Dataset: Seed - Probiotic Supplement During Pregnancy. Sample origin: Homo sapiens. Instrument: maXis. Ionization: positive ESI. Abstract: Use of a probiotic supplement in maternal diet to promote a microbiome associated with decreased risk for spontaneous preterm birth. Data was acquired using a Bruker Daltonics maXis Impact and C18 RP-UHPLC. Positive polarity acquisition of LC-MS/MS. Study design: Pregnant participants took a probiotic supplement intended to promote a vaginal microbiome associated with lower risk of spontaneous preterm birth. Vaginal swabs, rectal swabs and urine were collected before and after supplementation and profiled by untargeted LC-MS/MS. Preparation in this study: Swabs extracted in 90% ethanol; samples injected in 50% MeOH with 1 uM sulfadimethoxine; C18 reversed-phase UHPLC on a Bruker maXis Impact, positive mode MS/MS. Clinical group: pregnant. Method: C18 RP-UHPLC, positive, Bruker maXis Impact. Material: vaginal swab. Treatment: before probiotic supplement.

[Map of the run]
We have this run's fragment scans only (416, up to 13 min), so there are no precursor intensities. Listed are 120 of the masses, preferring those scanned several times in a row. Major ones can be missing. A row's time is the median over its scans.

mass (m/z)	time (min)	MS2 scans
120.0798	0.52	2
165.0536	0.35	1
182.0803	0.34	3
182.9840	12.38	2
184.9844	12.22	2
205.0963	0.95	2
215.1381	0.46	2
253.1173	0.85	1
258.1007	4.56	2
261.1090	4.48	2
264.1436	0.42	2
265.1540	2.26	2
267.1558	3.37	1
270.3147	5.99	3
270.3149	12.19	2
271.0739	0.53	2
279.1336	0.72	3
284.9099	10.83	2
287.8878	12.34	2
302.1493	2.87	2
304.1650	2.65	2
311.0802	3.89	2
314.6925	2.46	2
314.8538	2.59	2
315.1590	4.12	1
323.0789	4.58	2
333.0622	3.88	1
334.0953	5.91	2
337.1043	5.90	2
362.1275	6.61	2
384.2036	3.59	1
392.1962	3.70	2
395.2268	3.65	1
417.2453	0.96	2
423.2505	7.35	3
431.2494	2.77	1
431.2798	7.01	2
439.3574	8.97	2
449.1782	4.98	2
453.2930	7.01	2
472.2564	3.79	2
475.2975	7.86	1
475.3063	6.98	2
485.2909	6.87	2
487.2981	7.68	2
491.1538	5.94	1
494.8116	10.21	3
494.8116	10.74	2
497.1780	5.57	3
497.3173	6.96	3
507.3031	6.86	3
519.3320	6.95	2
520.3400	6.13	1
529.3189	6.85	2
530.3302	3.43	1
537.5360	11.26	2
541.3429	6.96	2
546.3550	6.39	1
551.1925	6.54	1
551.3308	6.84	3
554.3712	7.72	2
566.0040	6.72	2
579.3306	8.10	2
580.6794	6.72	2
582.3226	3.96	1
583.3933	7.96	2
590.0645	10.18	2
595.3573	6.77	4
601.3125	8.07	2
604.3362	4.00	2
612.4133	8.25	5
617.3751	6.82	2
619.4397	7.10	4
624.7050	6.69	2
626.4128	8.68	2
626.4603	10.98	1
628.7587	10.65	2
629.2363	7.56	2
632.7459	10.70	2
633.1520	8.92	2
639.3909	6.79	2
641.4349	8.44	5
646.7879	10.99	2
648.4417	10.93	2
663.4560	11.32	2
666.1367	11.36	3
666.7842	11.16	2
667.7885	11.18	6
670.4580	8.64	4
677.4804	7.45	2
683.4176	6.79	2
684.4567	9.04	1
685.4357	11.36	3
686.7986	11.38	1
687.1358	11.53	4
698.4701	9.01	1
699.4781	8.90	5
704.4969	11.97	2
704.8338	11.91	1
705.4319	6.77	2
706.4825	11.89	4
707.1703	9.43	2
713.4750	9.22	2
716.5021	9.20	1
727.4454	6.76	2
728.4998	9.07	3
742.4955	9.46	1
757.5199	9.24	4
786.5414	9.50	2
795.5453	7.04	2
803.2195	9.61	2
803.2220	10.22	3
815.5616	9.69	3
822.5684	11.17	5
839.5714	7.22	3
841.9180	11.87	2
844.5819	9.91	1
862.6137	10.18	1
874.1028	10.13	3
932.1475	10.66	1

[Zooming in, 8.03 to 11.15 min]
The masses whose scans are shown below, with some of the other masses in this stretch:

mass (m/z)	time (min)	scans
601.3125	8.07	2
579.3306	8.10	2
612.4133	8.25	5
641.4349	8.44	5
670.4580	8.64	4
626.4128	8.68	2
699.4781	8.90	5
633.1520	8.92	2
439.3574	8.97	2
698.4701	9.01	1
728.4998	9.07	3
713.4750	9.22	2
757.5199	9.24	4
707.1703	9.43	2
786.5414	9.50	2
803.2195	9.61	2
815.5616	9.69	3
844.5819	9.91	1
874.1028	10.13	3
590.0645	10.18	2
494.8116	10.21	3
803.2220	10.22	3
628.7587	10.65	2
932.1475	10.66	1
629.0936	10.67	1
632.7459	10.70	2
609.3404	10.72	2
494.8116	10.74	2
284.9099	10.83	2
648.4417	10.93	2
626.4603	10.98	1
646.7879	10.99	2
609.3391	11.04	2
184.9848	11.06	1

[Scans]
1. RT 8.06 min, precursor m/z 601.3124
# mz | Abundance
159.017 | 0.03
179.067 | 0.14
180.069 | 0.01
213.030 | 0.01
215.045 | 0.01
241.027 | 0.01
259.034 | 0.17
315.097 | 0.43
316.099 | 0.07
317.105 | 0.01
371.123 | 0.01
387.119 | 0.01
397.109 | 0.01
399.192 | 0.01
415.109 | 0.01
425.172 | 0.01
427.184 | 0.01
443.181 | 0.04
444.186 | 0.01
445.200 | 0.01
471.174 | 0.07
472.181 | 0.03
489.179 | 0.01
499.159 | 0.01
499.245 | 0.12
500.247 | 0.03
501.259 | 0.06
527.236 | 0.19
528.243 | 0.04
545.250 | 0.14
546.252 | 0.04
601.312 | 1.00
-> C28H51NaO10P+; most likely C28H51O10P as [M+Na]+. No structure assigned. A better scan would help confirm this. Confidence 0.79.
Peaks:
  159.017: C4H9NaO3P+
  471.174: C20H33NaO9P+
  527.236: C24H41NaO9P+
  545.250: C24H43NaO10P+
  601.312: C28H51NaO10P+ (precursor)

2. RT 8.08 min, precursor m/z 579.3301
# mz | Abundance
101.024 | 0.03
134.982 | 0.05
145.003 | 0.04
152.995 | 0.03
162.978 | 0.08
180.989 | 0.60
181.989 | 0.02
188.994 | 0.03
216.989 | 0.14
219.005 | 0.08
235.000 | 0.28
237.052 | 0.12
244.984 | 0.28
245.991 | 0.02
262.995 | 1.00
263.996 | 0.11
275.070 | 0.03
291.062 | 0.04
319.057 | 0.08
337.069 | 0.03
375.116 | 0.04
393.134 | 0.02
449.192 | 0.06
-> Elutes with scan 1, and the two masses fit one molecule, C28H51O10P, as [M+Na]+ there and [M+H]+ here. The ion is then C28H52O10P+.
Structure candidates for C28H51O10P [M+H]+, most likely first:
  CCCCOC(=O)CC(C(=O)OCCCC)P(=O)(OCCCC)C(CC(=O)OCCCC)C(=O)OCCCC (in silico) 0.13
  something else 0.87
Peaks:
  134.982: C3H4O4P+
  145.003: C5H6O3P+
  162.978: C4H4O5P+
  180.989: C4H6O6P+
  216.989: C7H6O6P+
  244.984: C8H6O7P+
  449.192: C20H34O9P+

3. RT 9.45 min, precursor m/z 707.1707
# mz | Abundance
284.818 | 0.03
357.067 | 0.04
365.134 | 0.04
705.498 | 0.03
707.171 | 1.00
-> Reads as siloxane background ion. A better scan would help confirm this. Confidence 0.93.

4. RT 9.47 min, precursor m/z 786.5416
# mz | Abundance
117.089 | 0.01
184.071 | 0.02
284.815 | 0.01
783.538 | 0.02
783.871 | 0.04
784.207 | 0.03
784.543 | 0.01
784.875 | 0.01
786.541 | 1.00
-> Ion formula probably C44H78NNaO7P+. This ion alone may not settle the call.

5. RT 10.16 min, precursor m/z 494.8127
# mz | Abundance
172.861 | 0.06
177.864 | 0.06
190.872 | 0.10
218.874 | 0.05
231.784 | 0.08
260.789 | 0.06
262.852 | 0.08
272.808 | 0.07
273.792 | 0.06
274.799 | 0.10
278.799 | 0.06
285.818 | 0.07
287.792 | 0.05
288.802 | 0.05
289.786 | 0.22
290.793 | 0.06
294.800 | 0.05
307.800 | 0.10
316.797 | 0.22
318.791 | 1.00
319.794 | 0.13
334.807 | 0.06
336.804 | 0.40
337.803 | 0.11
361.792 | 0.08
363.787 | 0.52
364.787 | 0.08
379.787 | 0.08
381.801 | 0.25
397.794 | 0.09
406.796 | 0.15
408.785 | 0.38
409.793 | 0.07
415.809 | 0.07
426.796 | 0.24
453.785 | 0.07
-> Reads as inorganic or metal-containing ion. Confidence 0.80.

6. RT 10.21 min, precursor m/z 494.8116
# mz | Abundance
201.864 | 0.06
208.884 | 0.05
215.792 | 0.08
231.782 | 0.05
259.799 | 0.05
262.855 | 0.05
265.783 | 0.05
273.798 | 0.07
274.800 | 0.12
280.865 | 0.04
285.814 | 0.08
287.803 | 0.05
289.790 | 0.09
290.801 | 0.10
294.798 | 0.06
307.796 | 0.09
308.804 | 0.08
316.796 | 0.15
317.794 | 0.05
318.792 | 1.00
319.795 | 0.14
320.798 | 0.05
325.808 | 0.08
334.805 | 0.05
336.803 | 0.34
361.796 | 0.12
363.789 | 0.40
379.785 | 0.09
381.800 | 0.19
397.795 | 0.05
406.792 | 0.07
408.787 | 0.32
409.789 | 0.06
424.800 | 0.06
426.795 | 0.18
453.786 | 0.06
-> Reads as inorganic or metal-containing ion. Confidence 0.80.

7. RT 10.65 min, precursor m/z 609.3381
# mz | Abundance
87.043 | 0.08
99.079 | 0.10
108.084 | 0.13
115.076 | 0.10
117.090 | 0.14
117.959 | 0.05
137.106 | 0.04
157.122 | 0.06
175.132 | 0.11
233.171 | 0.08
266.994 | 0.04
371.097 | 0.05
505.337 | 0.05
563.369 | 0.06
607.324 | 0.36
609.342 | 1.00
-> Low-mass fragments fit 115.076 C6H11O2+, 87.043 C4H7O2+.

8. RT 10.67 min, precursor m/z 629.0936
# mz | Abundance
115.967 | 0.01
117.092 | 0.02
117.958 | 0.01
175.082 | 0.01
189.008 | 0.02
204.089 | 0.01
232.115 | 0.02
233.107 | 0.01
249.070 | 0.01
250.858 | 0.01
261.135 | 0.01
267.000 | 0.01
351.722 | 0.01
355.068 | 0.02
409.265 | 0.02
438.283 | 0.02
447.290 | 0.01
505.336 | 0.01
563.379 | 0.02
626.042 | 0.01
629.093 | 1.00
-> Reads as siloxane background ion. A better scan would help confirm this. Confidence 0.92.

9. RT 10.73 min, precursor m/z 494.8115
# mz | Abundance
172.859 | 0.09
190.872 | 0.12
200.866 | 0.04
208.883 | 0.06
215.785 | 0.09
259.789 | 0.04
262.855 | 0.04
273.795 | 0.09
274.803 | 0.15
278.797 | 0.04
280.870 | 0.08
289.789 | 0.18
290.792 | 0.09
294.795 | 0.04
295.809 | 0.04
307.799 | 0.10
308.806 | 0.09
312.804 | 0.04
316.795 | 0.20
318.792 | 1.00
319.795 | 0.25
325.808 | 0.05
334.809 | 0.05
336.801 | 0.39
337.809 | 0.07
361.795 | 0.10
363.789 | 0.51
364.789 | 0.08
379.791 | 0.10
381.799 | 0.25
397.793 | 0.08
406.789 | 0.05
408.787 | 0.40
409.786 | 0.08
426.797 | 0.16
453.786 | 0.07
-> Reads as inorganic or metal-containing ion. Confidence 0.80.

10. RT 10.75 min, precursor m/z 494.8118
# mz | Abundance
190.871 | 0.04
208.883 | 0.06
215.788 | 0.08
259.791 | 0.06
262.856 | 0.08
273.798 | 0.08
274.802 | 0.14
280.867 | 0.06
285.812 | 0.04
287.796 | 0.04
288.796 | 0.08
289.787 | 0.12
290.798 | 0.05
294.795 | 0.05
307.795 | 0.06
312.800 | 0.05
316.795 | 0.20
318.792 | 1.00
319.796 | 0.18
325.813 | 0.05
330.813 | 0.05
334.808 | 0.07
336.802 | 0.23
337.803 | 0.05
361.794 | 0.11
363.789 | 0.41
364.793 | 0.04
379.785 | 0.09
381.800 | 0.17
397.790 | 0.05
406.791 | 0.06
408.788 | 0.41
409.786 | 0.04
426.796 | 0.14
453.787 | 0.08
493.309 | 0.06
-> Reads as inorganic or metal-containing ion. Confidence 0.80.

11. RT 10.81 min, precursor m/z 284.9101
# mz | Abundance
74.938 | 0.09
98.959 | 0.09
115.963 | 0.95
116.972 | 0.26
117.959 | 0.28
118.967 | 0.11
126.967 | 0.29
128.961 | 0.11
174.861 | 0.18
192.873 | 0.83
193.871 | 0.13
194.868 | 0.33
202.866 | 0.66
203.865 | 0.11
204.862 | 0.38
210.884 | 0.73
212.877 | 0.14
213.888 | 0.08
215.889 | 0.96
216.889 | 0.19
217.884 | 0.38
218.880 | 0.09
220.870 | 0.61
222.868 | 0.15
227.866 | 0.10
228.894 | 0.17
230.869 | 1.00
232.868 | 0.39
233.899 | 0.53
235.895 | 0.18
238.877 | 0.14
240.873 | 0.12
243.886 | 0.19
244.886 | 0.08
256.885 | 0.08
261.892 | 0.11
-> Reads as inorganic or metal-containing ion. Confidence 0.80.

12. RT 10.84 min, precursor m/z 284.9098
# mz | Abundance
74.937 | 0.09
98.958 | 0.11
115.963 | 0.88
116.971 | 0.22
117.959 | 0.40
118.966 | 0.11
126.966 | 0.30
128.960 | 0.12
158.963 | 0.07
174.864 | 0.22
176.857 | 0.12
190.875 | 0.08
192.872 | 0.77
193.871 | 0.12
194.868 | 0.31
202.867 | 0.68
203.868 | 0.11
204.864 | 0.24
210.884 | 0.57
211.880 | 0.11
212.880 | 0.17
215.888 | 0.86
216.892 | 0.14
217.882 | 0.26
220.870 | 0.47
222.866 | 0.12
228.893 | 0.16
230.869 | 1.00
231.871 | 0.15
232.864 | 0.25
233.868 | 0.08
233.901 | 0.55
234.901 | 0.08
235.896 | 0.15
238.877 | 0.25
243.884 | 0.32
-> Reads as inorganic or metal-containing ion. Confidence 0.80.

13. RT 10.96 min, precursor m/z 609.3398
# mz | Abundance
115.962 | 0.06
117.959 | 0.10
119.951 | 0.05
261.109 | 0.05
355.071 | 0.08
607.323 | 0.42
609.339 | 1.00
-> Reads as siloxane background ion. A better scan would help confirm this. Confidence 0.85.

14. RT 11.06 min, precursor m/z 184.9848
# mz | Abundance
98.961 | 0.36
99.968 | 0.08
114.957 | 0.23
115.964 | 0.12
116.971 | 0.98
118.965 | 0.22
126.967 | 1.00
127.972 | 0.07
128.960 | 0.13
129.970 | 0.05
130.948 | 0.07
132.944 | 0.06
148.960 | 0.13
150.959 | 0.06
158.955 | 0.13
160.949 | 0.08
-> Reads as inorganic or metal-containing ion. Confidence 0.80.

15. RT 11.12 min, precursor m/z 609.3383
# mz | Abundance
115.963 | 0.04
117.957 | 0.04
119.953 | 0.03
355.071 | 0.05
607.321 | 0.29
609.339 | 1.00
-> Ion formula probably C34H50NaO8+. A better scan would help confirm this.

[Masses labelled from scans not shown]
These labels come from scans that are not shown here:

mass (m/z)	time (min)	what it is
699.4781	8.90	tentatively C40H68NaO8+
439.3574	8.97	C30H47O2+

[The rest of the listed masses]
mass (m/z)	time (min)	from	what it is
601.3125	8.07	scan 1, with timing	probably [M+Na]+ of the molecule that gives 579.3306 (C28H51O10P)
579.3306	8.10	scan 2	probably C28H51O10P [M+H]+
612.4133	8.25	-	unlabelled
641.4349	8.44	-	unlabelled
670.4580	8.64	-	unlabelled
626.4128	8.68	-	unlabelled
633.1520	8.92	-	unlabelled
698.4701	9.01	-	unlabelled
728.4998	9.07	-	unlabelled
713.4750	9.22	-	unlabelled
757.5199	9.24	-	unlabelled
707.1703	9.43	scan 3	probably a siloxane background ion
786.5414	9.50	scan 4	tentatively C44H78NNaO7P+
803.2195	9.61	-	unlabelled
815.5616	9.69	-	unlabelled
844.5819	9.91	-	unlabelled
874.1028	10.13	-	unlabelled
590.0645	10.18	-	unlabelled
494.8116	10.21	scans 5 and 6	probably an inorganic or metal-containing ion
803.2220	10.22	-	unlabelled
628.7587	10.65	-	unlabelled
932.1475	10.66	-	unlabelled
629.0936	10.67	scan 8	probably a siloxane background ion
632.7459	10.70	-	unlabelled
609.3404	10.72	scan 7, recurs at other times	unlabelled (perhaps background, or a peak's tail)
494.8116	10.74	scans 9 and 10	probably an inorganic or metal-containing ion
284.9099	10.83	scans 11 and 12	probably an inorganic or metal-containing ion
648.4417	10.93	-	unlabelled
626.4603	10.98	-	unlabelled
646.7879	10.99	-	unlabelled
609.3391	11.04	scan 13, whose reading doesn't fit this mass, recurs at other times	unlabelled (perhaps background, or a peak's tail)
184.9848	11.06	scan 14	probably an inorganic or metal-containing ion

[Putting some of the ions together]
- At 8.10 min, 2 masses probably come from one molecule, C28H51O10P: 579.3306 [M+H]+ and 601.3125 [M+Na]+.